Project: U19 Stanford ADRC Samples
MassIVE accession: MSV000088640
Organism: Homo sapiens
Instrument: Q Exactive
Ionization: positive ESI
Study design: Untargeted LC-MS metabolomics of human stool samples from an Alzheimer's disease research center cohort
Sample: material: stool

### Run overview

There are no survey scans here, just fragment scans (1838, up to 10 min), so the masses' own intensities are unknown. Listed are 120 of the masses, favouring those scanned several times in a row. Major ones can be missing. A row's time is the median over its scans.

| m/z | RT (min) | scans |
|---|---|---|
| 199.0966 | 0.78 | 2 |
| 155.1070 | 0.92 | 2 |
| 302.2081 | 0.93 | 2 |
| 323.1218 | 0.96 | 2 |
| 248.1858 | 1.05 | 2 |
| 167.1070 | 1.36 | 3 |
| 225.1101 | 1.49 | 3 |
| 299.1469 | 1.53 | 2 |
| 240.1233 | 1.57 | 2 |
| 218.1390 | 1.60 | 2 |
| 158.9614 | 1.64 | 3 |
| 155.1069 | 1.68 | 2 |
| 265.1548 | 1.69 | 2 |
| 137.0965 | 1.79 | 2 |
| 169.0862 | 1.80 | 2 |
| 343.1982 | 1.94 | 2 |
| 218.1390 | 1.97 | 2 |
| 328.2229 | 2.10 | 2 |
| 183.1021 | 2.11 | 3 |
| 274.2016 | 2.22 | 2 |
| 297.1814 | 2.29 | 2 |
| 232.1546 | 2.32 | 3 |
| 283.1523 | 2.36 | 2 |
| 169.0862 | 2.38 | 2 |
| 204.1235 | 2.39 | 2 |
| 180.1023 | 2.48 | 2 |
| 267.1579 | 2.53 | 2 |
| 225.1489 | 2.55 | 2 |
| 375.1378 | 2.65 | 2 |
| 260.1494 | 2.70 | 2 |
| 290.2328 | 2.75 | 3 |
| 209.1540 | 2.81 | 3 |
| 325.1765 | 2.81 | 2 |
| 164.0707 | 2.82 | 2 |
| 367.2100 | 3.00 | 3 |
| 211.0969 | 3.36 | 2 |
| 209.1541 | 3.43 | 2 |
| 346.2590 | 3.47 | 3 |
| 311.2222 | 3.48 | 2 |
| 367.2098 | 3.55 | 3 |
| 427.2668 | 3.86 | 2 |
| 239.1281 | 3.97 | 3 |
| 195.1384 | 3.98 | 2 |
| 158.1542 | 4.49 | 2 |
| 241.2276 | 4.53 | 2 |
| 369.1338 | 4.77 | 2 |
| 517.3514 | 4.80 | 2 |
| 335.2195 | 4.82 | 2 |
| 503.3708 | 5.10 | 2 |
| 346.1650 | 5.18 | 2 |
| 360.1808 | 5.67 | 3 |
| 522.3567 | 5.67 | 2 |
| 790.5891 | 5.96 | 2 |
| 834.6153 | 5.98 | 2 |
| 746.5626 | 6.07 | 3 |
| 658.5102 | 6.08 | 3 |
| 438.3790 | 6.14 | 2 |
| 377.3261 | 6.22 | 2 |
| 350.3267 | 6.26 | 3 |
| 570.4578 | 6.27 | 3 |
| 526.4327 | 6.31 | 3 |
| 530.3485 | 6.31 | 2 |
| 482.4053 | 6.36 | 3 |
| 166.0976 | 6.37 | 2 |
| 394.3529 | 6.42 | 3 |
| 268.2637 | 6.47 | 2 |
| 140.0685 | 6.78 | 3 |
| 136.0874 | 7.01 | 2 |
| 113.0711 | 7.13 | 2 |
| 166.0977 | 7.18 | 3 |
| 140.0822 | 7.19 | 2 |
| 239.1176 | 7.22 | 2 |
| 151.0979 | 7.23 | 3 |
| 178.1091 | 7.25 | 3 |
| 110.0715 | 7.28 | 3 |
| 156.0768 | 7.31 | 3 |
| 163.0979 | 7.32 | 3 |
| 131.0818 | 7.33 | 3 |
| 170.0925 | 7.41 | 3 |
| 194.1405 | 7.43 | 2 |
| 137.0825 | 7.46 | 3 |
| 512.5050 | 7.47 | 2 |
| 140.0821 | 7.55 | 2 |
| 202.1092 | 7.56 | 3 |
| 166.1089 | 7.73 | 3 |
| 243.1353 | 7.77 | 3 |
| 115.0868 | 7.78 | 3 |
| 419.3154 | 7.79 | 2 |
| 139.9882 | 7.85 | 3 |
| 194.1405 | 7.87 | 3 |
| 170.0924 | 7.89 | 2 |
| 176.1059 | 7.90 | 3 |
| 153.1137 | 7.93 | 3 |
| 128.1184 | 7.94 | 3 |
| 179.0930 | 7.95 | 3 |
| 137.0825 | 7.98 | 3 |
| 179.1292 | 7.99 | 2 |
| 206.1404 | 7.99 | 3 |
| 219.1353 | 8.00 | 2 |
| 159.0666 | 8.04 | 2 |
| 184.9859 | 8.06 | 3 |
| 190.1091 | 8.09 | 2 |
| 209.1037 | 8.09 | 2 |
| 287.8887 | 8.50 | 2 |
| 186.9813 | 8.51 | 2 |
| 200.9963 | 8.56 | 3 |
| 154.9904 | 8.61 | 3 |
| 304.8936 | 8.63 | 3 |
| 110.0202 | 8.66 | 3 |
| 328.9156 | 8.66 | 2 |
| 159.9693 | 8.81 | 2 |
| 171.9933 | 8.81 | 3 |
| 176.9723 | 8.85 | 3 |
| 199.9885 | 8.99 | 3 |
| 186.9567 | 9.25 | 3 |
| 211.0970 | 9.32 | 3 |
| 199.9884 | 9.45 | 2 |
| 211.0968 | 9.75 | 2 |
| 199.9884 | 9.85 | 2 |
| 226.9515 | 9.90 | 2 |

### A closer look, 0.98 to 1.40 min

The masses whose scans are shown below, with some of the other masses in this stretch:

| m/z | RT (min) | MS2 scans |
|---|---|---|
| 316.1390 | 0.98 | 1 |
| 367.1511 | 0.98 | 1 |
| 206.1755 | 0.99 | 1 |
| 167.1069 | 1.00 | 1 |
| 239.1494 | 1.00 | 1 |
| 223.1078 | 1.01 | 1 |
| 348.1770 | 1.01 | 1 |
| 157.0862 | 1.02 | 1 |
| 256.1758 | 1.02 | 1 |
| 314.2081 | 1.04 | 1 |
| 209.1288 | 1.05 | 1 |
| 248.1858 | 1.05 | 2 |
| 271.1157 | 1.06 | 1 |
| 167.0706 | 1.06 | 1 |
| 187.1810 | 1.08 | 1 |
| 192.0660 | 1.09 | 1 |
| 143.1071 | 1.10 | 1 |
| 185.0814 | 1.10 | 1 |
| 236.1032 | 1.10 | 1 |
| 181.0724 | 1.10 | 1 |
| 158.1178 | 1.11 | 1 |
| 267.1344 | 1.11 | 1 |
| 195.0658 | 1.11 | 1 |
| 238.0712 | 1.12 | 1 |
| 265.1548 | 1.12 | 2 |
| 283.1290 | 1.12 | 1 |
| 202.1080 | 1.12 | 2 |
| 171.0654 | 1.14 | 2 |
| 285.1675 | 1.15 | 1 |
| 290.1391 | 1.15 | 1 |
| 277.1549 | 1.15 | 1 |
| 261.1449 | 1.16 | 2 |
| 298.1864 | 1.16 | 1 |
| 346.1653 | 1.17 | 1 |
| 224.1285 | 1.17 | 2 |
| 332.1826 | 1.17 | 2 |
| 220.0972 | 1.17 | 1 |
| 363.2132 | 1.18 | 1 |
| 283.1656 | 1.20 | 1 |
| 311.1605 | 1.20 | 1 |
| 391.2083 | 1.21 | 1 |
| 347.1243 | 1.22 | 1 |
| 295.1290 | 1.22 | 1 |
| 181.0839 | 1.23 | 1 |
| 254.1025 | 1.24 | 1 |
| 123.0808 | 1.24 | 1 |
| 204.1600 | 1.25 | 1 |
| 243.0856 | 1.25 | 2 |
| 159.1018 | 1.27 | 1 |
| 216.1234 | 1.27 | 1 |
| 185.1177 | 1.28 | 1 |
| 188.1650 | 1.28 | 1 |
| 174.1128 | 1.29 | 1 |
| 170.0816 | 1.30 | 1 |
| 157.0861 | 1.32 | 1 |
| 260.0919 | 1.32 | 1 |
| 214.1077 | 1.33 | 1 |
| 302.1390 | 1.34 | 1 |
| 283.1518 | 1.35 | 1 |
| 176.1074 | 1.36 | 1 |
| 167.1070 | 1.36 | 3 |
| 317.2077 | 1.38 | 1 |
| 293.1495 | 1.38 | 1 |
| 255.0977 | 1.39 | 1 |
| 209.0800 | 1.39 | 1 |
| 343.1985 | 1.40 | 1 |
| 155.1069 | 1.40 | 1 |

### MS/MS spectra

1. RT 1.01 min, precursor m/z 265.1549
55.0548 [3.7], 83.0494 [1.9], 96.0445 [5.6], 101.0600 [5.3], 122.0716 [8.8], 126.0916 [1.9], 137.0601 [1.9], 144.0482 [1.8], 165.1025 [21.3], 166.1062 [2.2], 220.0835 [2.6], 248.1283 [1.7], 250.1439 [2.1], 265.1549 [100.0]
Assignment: Ion formula probably C14H21N2O3+. Confidence 0.86.
Peak assignments:
  265.1549: precursor
  248.1283: C14H18NO3+ loss of NH3
  165.1025: C9H13N2O+ loss of C5H8O2
  137.0601: C8H9O2+ loss of C6H12N2O
  126.0916: C7H12NO+ loss of C7H9NO2
  101.0600: C5H9O2+ loss of C9H12N2O
  96.0445: C5H6NO+ loss of C9H15NO2
  83.0494: C5H7O+ loss of C9H14N2O2
  55.0548: C4H7+

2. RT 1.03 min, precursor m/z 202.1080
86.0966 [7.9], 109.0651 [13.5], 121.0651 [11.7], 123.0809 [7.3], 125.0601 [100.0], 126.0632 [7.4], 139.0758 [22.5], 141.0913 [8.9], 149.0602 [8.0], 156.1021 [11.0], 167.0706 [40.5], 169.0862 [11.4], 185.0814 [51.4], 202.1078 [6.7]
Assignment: The ion is C9H16NO4+. Confidence 1.00.
Peak assignments:
  202.1078: precursor
  185.0814: C9H13O4+ loss of NH3
  167.0706: C9H11O3+ loss of H2O + NH3
  156.1021: C8H14NO2+ loss of CH2O2
  149.0602: C9H9O2+ loss of 2 H2O + NH3
  141.0913: C8H13O2+ loss of CH3NO2
  139.0758: C8H11O2+ loss of CH5NO2
  125.0601: C7H9O2+ loss of C2H7NO2
  123.0809: C8H11O+ loss of CH5NO3
  121.0651: C8H9O+
  109.0651: C7H9O+ loss of C2H7NO3

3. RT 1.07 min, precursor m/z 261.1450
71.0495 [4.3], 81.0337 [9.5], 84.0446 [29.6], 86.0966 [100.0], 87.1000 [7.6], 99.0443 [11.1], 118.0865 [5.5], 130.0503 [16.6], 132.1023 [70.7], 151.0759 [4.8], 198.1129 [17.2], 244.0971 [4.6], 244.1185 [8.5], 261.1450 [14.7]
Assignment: C11H20N2O5, [M+H]+: gamma-Glutamylleucine or an isomer (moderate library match). C(=O)(CCC(N)C(=O)O)NC(CC(C)C)C(=O)O. Compound class: Organic acids and derivatives > Carboxylic acids and derivatives.
Peak assignments:
  261.1450: precursor
  244.1185: C11H18NO5+ loss of NH3
  198.1129: C10H16NO3+ loss of CH5NO2
  132.1023: C6H14NO2+ loss of C5H7NO3
  130.0503: C5H8NO3+ loss of C6H13NO2
  86.0966: C5H12N+ loss of C6H9NO5
  84.0446: C4H6NO+ loss of C7H15NO4

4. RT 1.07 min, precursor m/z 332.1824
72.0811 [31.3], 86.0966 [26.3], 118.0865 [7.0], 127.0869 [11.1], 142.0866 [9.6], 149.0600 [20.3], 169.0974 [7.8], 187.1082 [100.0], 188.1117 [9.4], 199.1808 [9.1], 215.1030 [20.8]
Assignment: Tentatively Asp-Val-Val, CC(C)C(NC(=O)C(NC(=O)C(N)CC(=O)O)C(C)C)C(=O)O or a related isomer (C14H25N3O6, [M+H]+). Confidence 0.63. Likely class: Polypeptides.
Peak assignments:
  215.1030: C9H15N2O4+ loss of C5H11NO2
  199.1808: C11H23N2O+ loss of C3H3NO5
  187.1082: C8H15N2O3+ loss of C6H11NO3
  169.0974: C8H13N2O2+ loss of C6H13NO4
  149.0600: C9H9O2+
  142.0866: C7H12NO2+ loss of C7H14N2O4
  127.0869: C6H11N2O+
  118.0865: C5H12NO2+
  86.0966: C5H12N+
  72.0811: C4H10N+

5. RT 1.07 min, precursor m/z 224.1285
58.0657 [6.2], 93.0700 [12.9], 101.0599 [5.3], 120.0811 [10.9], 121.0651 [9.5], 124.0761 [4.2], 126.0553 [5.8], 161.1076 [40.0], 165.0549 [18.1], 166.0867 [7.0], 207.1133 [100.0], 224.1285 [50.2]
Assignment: The ion is C12H18NO3+. This scan alone may not settle the call. Some main peaks are unassigned, so the spectrum may be mixed.

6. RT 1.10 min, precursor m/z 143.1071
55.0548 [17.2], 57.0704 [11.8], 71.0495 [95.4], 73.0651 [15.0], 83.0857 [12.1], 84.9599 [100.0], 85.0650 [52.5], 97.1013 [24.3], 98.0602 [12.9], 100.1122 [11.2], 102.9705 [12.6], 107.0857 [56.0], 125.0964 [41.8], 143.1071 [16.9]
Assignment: Ion C8H15O2+, likely [M+H]+ of C8H14O2; structure open. Confidence 0.87.
Peak assignments:
  143.1071: precursor
  125.0964: C8H13O+ loss of H2O
  107.0857: C8H11+ loss of 2 H2O
  97.1013: C7H13+ loss of CH2O2
  85.0650: C5H9O+ loss of C3H6O
  83.0857: C6H11+ loss of C2H4O2
  73.0651: C4H9O+ loss of C4H6O
  71.0495: C4H7O+ loss of C4H8O
  57.0704: C4H9+ loss of C4H6O2
  55.0548: C4H7+ loss of C4H8O2

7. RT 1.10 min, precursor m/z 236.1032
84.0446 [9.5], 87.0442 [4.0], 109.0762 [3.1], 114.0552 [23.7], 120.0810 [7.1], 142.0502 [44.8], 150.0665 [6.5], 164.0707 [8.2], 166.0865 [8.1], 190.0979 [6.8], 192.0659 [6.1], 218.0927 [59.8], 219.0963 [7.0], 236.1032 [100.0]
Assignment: Ion C11H14N3O3+, likely [M+H]+ of C11H13N3O3; structure open. Confidence 0.74.
Peak assignments:
  236.1032: precursor
  218.0927: C11H12N3O2+ loss of H2O
  192.0659: C10H10NO3+ loss of CH4N2
  190.0979: C10H12N3O+ loss of CH2O2
  166.0865: C9H12NO2+ loss of C2H2N2O
  164.0707: C9H10NO2+ loss of C2H4N2O
  150.0665: C7H8N3O+ loss of C4H6O2
  142.0502: C6H8NO3+ loss of C5H6N2
  120.0810: C8H10N+ loss of C3H4N2O3
  114.0552: C5H8NO2+ loss of C6H6N2O
  109.0762: C6H9N2+ loss of C5H5NO3
  87.0442: C4H7O2+ loss of C7H7N3O
  84.0446: C4H6NO+ loss of C7H8N2O2
Ranked candidates for C11H13N3O3 [M+H]+:
  4-[(2-oxo-1,3-dihydrobenzimidazol-5-yl)amino]butanoic acid, O=C(O)CCCNc1ccc2[nH]c(=O)[nH]c2c1: 17%
  not listed: 83%

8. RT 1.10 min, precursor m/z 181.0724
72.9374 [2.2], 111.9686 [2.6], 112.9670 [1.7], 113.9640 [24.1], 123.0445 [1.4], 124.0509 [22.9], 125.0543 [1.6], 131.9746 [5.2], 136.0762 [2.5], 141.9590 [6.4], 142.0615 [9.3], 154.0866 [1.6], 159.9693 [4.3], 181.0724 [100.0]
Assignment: The ion is C7H9N4O2+.

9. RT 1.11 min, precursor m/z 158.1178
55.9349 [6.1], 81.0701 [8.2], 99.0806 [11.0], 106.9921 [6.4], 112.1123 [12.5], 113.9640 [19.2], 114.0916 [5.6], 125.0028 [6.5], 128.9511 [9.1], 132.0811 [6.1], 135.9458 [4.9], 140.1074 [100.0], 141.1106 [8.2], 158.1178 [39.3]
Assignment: The ion is C8H16NO2+. Confidence 1.00.
Peak assignments:
  158.1178: precursor
  140.1074: C8H14NO+ loss of H2O
  114.0916: C6H12NO+ loss of C2H4O
  112.1123: C7H14N+ loss of CH2O2
  99.0806: C6H11O+ loss of C2H5NO
  81.0701: C6H9+ loss of C2H7NO2

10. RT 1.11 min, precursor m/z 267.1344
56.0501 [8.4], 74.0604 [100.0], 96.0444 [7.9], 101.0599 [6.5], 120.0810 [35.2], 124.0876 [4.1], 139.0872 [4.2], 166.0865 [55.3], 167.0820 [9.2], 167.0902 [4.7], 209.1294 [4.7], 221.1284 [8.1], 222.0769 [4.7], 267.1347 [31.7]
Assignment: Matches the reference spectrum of H-Thr-Phe-OH. Formula C13H18N2O4, ion [M+H]+, structure CC(O)C(N)C(=O)NC(Cc1ccccc1)C(=O)O. Belongs to Carboxylic acids and derivatives.
Peak assignments:
  267.1347: precursor
  221.1284: C12H17N2O2+ loss of CH2O2
  166.0865: C9H12NO2+ (piece *NC(Cc1ccccc1)C(=O)O)
  120.0810: C8H10N+ phenylalanine immonium
  74.0604: C3H8NO+ loss of C10H11NO3
  56.0501: C3H6N+

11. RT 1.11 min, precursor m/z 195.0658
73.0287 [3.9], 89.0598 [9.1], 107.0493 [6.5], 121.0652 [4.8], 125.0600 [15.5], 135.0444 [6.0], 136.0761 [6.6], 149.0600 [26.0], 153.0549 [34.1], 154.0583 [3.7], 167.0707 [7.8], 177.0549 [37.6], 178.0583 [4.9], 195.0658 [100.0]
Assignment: Ion C10H11O4+, likely [M+H]+ of C10H10O4; structure open. Confidence 0.98.
Peak assignments:
  195.0658: precursor
  177.0549: C10H9O3+ loss of H2O
  167.0707: C9H11O3+ loss of CO
  153.0549: C8H9O3+ loss of C2H2O
  149.0600: C9H9O2+ loss of CH2O2
  135.0444: C8H7O2+ loss of C2H4O2
  125.0600: C7H9O2+ loss of C3H2O2
  121.0652: C8H9O+ loss of C2H2O3
  107.0493: C7H7O+ loss of C3H4O3
  73.0287: C3H5O2+ loss of C7H6O2

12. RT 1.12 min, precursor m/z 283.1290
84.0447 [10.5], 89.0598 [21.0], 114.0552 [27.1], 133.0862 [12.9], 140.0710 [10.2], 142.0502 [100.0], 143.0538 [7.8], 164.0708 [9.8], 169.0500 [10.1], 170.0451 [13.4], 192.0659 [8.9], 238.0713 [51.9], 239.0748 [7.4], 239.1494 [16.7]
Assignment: The ion is C13H19N2O5+. Confidence 0.93.
Peak assignments:
  238.0713: C11H12NO5+ loss of C2H7N
  192.0659: C10H10NO3+ loss of C3H9NO2
  170.0451: C7H8NO4+ loss of C6H11NO
  169.0500: C8H9O4+ loss of C5H10N2O
  164.0708: C9H10NO2+ loss of C4H9NO3
  142.0502: C6H8NO3+ loss of C7H11NO2
  140.0710: C7H10NO2+ loss of C6H9NO3
  133.0862: C6H13O3+ loss of C7H6N2O2
  114.0552: C5H8NO2+ loss of C8H11NO3
  89.0598: C4H9O2+ loss of C9H10N2O3
  84.0447: C4H6NO+ loss of C9H13NO4

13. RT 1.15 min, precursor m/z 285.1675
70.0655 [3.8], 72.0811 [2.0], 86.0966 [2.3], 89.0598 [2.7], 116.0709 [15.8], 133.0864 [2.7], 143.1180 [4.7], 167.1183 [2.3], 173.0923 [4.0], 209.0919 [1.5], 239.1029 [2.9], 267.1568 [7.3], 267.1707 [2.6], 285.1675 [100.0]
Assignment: Neutral losses: H2O to 267.1568. Candidate ion formulas, none certain: C11H21N6O3+ 0.88. Top candidate: [M+H]+ of C11H20N6O3. Assuming C11H21N6O3+: fragment formulas: 267.1568 C11H19N6O2+, 173.0923 C7H13N2O3+, 167.1183 C9H15N2O+, 143.1180 C7H15N2O+, 116.0709 C5H10NO2+, 86.0966 C5H12N+, 72.0811 C4H10N+, 70.0655 C4H8N+. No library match.

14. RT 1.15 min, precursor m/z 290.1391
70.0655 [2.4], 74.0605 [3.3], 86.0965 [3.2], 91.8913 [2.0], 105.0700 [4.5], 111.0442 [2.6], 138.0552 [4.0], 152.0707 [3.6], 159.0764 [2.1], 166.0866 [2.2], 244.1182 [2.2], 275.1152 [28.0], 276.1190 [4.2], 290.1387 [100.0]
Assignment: Ion C16H20NO4+, likely [M+H]+ of C16H19NO4; structure open. Confidence 0.85.
Peak assignments:
  290.1387: precursor
  275.1152: C15H17NO4+•
  166.0866: C9H12NO2+ loss of C7H8O2
  152.0707: C8H10NO2+ loss of C8H10O2
  138.0552: C7H8NO2+ loss of C9H12O2
  111.0442: C6H7O2+ loss of C10H13NO2
  105.0700: C8H9+ loss of C8H11NO4
  86.0965: C5H12N+
  74.0605: C3H8NO+
  70.0655: C4H8N+
Ranked candidates for C16H16O4 [M+NH4]+:
  Vestitol, COc1ccc(C2COc3cc(O)ccc3C2)c(O)c1: 12%
  not listed: 88%

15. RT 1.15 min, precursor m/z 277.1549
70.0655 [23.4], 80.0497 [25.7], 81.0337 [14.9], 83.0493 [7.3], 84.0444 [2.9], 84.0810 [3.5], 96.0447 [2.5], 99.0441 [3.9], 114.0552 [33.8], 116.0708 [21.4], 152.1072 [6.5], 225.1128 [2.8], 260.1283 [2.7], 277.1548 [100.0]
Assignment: [M]+ of C15H21N2O3; best candidate, uncertain: O=C(O)C1CCCN1C(=O)CCCC[n+]1ccccc1. Confidence 0.64. Likely class: Carboxylic acids and derivatives. This scan alone may not settle the call.
Peak assignments:
  277.1548: precursor
  260.1283: C15H18NO3+ loss of NH3
  152.1072: C9H14NO+ loss of C6H7NO2
  116.0708: C5H10NO2+ loss of C10H11NO
  114.0552: C5H8NO2+ loss of C10H13NO
  99.0441: C5H7O2+ loss of C10H14N2O
  96.0447: C5H6NO+ loss of C10H15NO2
  84.0810: C5H10N+ loss of C10H11NO3
  84.0444: C4H6NO+ loss of C11H15NO2
  83.0493: C5H7O+ loss of C10H14N2O2
  81.0337: C5H5O+ loss of C10H16N2O2
  80.0497: C5H6N+ loss of C10H15NO3
  70.0655: C4H8N+
Ranked candidates for C15H21N2O3 [M]+:
  O=C(O)C1CCCN1C(=O)CCCC[n+]1ccccc1: 64%
  not listed: 36%

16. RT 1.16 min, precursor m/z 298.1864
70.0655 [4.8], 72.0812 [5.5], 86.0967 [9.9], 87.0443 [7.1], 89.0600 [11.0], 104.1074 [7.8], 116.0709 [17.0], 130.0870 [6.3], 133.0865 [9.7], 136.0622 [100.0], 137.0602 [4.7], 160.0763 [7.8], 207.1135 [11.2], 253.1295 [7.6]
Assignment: Ion formula probably C12H28NO7+. This scan alone may not settle the call. Some main peaks are unassigned, so the spectrum may be mixed.

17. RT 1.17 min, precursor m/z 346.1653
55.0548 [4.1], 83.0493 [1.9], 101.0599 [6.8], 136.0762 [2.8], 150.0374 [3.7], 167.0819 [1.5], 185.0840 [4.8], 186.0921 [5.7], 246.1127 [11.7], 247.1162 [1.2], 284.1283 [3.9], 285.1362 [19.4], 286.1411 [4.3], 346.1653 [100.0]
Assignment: Ion formula probably C19H24NO5+. This scan alone may not settle the call. Confidence 0.70.
Peak assignments:
  346.1653: precursor
  285.1362: C17H19NO3+•
  284.1283: C17H18NO3+ loss of C2H6O2
  246.1127: C14H16NO3+ loss of C5H8O2
  186.0921: C12H12NO+ loss of C7H12O4
  185.0840: C12H11NO+•
  136.0762: C8H10NO+
  101.0599: C5H9O2+
  83.0493: C5H7O+
  55.0548: C4H7+

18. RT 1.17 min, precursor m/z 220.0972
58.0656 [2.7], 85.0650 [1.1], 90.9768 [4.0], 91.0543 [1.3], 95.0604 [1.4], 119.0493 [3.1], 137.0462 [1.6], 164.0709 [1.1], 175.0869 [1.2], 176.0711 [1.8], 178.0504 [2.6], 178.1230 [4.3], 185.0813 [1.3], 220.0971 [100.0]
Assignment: Ion formula probably C12H14NO3+. Confidence 0.62.
Peak assignments:
  220.0971: precursor
  178.0504: C9H8NO3+ loss of C3H6
  176.0711: C10H10NO2+ loss of C2H4O
  164.0709: C9H10NO2+ loss of C3H4O
  119.0493: C8H7O+ loss of C4H7NO2
  91.0543: C7H7+ loss of C5H7NO3
  85.0650: C5H9O+ loss of C7H5NO2
  58.0656: C3H8N+ loss of C9H6O3

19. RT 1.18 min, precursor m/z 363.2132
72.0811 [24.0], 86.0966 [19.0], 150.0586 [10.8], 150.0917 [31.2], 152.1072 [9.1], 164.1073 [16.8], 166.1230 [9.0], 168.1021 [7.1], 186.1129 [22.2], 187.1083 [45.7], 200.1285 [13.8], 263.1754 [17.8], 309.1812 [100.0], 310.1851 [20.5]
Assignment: Ion C16H31N2O7+, likely [M+H]+ of C16H30N2O7; structure open. Confidence 0.76.
Peak assignments:
  309.1812: C16H25N2O4+ loss of 3 H2O
  263.1754: C15H23N2O2+
  200.1285: C10H18NO3+ loss of C6H13NO4
  187.1083: C8H15N2O3+ loss of C8H16O4
  186.1129: C9H16NO3+ loss of C7H15NO4
  168.1021: C9H14NO2+ loss of C7H17NO5
  166.1230: C10H16NO+ loss of C6H15NO6
  164.1073: C10H14NO+
  152.1072: C9H14NO+
  150.0917: C9H12NO+
  86.0966: C5H12N+
  72.0811: C4H10N+

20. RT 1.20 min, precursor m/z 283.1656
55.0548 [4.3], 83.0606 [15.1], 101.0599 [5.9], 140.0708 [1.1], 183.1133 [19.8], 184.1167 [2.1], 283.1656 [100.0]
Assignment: Ion formula probably C14H23N2O4+. Confidence 0.62.
Peak assignments:
  283.1656: precursor
  183.1133: C9H15N2O2+ loss of C5H8O2
  140.0708: C7H10NO2+ loss of C7H13NO2
  101.0599: C5H9O2+ loss of C9H14N2O2
  83.0606: C4H7N2+
  55.0548: C4H7+
Ranked candidates for C14H23N2O4 [M]+:
  Cc1n(CCCCC(=O)O)cc[n+]1CCCCC(=O)O (in silico): 16%
  not listed: 84%

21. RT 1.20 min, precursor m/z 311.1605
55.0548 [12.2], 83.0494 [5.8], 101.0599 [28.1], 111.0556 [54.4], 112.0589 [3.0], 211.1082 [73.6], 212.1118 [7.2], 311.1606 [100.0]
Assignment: The ion is C15H23N2O5+. Confidence 0.94. Likely class: Carboxylic acids and derivatives. This scan alone may not settle the call.
Peak assignments:
  311.1606: precursor
  211.1082: C10H15N2O3+ loss of C5H8O2
  111.0556: C5H7N2O+
  101.0599: C5H9O2+
  83.0494: C5H7O+
  55.0548: C4H7+

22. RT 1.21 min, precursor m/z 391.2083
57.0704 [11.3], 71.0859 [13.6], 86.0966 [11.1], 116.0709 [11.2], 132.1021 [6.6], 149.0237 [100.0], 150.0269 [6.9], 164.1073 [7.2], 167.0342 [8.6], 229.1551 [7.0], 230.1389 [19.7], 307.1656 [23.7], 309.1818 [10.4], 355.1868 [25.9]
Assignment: Ion formula probably C17H31N2O8+. The call may need more than this one scan. Confidence 0.69.
Peak assignments:
  355.1868: C17H27N2O6+ loss of 2 H2O
  309.1818: C16H25N2O4+
  307.1656: C16H23N2O4+
  230.1389: C11H20NO4+ loss of C6H11NO4
  229.1551: C11H21N2O3+ loss of C6H10O5
  167.0342: C8H7O4+
  164.1073: C10H14NO+
  149.0237: C8H5O3+
  132.1021: C6H14NO2+
  116.0709: C5H10NO2+
  86.0966: C5H12N+
  71.0859: C5H11+
  57.0704: C4H9+

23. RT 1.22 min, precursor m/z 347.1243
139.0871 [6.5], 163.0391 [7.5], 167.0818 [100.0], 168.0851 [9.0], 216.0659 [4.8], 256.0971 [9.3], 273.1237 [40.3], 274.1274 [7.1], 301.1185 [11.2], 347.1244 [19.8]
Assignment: Ion C17H19N2O6+, likely [M+H]+ of C17H18N2O6; structure open. Confidence 0.97.
Peak assignments:
  347.1244: precursor
  301.1185: C16H17N2O4+ loss of CH2O2
  273.1237: C15H17N2O3+ loss of C2H2O3
  256.0971: C15H14NO3+ loss of C2H5NO3
  216.0659: C12H10NO3+ loss of C5H9NO3
  167.0818: C8H11N2O2+ loss of C9H8O4
  163.0391: C9H7O3+ loss of C8H12N2O3
  139.0871: C7H11N2O+

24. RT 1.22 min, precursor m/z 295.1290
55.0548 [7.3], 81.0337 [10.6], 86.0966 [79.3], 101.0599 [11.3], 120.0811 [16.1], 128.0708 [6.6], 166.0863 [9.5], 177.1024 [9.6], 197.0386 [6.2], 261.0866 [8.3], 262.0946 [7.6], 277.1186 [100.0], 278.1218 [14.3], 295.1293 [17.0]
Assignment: Ion C14H19N2O5+, likely [M+H]+ of C14H18N2O5; structure open. Confidence 0.85.
Peak assignments:
  295.1293: precursor
  277.1186: C14H17N2O4+ loss of H2O
  261.0866: C13H13N2O4+
  177.1024: C10H13N2O+ loss of C4H6O4
  166.0863: C9H12NO2+ loss of C5H7NO3
  128.0708: C6H10NO2+ loss of C8H9NO3
  120.0811: C8H10N+ loss of C6H9NO5
  101.0599: C5H9O2+ loss of C9H10N2O3
  86.0966: C5H12N+
  81.0337: C5H5O+
  55.0548: C4H7+
Ranked candidates for C14H18N2O5 [M+H]+:
  Glutamylphenylalanine, NC(CCC(=O)NC(Cc1ccccc1)C(=O)O)C(=O)O: 16%
  4-amino-4-[(1-carboxy-2-phenylethyl)carbamoyl]butanoic acid, NC(CCC(=O)O)C(=O)NC(Cc1ccccc1)C(=O)O: 4%
  not listed: 80%

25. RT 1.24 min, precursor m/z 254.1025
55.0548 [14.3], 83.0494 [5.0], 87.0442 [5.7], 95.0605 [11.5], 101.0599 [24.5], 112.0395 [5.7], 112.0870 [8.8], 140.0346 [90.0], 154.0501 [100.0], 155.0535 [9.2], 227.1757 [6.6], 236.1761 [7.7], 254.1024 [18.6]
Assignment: The ion is C12H16NO5+. Confidence 0.99.
Peak assignments:
  254.1024: precursor
  154.0501: C7H8NO3+ loss of C5H8O2
  140.0346: C6H6NO3+ loss of C6H10O2
  112.0395: C5H6NO2+ loss of C7H10O3
  101.0599: C5H9O2+ loss of C7H7NO3
  87.0442: C4H7O2+ loss of C8H9NO3
  83.0494: C5H7O+ loss of C7H9NO4
  55.0548: C4H7+ loss of C8H9NO5

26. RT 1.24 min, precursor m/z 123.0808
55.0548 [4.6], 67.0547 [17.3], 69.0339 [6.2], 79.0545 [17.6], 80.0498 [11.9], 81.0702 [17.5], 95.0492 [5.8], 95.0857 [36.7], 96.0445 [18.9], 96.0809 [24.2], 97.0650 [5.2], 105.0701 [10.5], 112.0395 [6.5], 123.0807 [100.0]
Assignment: Ion C8H11O+, likely [M+H]+ of C8H10O; structure open. Confidence 0.73.
Peak assignments:
  123.0807: precursor
  105.0701: C8H9+ loss of H2O
  97.0650: C6H9O+ loss of C2H2
  95.0857: C7H11+ loss of CO
  95.0492: C6H7O+ loss of C2H4
  81.0702: C6H9+ loss of C2H2O
  79.0545: C6H7+ loss of C2H4O
  69.0339: C4H5O+ loss of C4H6
  67.0547: C5H7+ loss of C3H4O
  55.0548: C4H7+ loss of C4H4O

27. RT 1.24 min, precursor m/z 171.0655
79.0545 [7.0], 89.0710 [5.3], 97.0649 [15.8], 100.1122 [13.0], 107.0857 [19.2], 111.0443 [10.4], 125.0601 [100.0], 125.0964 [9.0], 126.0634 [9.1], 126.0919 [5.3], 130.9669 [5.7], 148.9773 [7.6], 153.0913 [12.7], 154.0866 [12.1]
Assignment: Ion C8H11O4+, likely [M+H]+ of C8H10O4; structure open. Confidence 0.92.
Peak assignments:
  125.0601: C7H9O2+ loss of CH2O2
  111.0443: C6H7O2+ loss of C2H4O2
  97.0649: C6H9O+ loss of C2H2O3
  79.0545: C6H7+ loss of C2H4O4

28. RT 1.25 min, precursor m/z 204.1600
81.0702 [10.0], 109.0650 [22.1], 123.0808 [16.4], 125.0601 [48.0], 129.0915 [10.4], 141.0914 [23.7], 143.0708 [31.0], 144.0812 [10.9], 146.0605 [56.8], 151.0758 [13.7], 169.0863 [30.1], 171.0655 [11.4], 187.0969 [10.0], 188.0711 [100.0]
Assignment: Ion formula probably C10H22NO3+. The call may need more than this one scan. Some main peaks are unassigned, so the spectrum may be mixed.

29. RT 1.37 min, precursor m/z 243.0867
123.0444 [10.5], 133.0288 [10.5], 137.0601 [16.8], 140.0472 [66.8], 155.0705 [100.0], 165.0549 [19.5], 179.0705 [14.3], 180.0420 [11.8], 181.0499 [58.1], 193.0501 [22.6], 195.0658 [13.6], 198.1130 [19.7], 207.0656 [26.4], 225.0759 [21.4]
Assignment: Ion C11H15O6+, likely [M+H]+ of C11H14O6; structure open. Confidence 0.98. Likely class: Organooxygen compounds.
Peak assignments:
  225.0759: C11H13O5+ loss of H2O
  207.0656: C11H11O4+ loss of 2 H2O
  195.0658: C10H11O4+ loss of CH4O2
  193.0501: C10H9O4+
  181.0499: C9H9O4+ loss of C2H6O2
  180.0420: C9H8O4+•
  179.0705: C10H11O3+ loss of CH2O2 + H2O
  165.0549: C9H9O3+ loss of C2H6O3
  155.0705: C8H11O3+ loss of C3H4O3
  140.0472: C7H8O3+•
  137.0601: C8H9O2+ loss of C3H6O4
  133.0288: C8H5O2+
  123.0444: C7H7O2+ loss of C4H8O4
Ranked candidates for C11H14O6 [M+H]+:
  2,3-dihydroxy-1-(4-hydroxy-3,5-dimethoxyphenyl)propan-1-one, COc1cc(C(=O)C(O)CO)cc(OC)c1O: 48%
  methyl 2-hydroxy-2-(4-hydroxy-3,5-dimethoxyphenyl)acetate, COC(=O)C(O)c1cc(OC)c(O)c(OC)c1: 4%
  not listed: 48%

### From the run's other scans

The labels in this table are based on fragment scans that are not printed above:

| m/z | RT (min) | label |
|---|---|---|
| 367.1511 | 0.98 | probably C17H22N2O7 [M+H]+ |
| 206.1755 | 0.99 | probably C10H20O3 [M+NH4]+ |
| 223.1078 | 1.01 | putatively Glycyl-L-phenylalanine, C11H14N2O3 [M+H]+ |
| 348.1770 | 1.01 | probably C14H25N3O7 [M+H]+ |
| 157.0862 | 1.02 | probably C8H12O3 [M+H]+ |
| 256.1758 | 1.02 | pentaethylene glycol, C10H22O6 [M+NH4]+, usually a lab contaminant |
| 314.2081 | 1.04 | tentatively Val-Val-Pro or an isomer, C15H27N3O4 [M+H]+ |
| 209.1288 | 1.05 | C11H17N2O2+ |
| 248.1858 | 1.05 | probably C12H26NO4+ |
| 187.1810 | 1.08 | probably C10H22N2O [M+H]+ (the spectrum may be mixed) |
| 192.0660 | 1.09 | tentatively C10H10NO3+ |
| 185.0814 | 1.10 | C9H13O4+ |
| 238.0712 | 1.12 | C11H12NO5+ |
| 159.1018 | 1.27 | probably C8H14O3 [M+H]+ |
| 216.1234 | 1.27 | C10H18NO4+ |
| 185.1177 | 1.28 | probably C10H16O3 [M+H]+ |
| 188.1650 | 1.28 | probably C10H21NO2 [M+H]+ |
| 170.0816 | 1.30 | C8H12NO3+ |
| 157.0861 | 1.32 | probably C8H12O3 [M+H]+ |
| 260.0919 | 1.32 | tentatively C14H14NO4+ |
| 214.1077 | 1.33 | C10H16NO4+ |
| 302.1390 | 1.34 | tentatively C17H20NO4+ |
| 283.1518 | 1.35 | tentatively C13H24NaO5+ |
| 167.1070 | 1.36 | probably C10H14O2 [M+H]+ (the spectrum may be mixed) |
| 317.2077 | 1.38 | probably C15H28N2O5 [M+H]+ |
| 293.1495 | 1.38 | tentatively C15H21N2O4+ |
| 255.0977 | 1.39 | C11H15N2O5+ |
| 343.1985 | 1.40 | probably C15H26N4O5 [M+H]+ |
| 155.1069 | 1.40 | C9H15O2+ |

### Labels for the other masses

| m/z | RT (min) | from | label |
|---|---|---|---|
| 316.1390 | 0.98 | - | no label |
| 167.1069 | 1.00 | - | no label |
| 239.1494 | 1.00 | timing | probably [M+H]+ of the molecule that gives 256.1758 (pentaethylene glycol), usually a lab contaminant |
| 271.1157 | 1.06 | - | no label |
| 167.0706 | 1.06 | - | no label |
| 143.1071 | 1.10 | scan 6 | probably C8H14O2 [M+H]+ |
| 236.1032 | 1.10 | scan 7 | probably C11H13N3O3 [M+H]+ |
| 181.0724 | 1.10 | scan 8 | probably C7H9N4O2+ |
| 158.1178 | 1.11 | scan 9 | C8H16NO2+ |
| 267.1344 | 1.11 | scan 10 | putatively H-Thr-Phe-OH, C13H18N2O4 [M+H]+ |
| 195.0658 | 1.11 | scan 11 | probably C10H10O4 [M+H]+ |
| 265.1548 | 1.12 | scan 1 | tentatively C14H21N2O3+ |
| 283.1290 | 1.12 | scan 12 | C13H19N2O5+ |
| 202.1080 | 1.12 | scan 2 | C9H16NO4+ |
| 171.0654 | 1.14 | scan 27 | probably C8H10O4 [M+H]+ |
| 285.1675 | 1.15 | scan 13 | no label |
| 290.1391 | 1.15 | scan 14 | probably C16H19NO4 [M+H]+ |
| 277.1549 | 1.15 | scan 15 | tentatively O=C(O)C1CCCN1C(=O)CCCC[n+]1ccccc1, C15H21N2O3 [M]+ |
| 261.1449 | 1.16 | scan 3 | tentatively gamma-Glutamylleucine or an isomer, C11H20N2O5 [M+H]+ |
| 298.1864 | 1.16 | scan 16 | tentatively C12H28NO7+ (the spectrum may be mixed) |
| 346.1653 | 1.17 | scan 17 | tentatively C19H24NO5+ |
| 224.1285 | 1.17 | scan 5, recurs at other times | probably C12H18NO3+ (the spectrum may be mixed) (perhaps background, or a peak's tail) |
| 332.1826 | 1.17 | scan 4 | tentatively Asp-Val-Val or an isomer, C14H25N3O6 [M+H]+ |
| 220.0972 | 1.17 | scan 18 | tentatively C12H14NO3+ |
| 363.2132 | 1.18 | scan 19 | probably C16H30N2O7 [M+H]+ |
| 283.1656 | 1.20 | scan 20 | tentatively C14H23N2O4+ |
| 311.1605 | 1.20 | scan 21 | probably C15H23N2O5+ |
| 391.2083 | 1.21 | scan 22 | tentatively C17H31N2O8+ |
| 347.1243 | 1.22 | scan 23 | probably C17H18N2O6 [M+H]+ |
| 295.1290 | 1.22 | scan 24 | probably C14H18N2O5 [M+H]+ |
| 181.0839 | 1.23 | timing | probably [M+Na]+ of the molecule that gives 159.1018 (C8H14O3) |
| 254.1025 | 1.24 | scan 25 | C12H16NO5+ |
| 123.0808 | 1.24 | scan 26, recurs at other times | probably C8H10O [M+H]+ (perhaps background, or a peak's tail) |
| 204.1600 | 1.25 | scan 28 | tentatively C10H22NO3+ (the spectrum may be mixed) |
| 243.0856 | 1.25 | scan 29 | probably C11H14O6 [M+H]+ |
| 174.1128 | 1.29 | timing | probably [M+NH4]+ of the molecule that gives 157.0861 (C8H12O3) |
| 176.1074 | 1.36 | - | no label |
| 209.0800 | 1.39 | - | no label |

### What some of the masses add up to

- At 1.02 min, 2 masses probably come from one molecule, pentaethylene glycol (C10H22O6), usually a lab contaminant: 256.1758 [M+NH4]+ and 239.1494 [M+H]+.
- At 1.27 min, 2 masses probably come from one molecule, C8H14O3: 159.1018 [M+H]+ and 181.0839 [M+Na]+.
- At 1.32 min, 2 masses probably come from one molecule, C8H12O3: 157.0861 [M+H]+ and 174.1128 [M+NH4]+.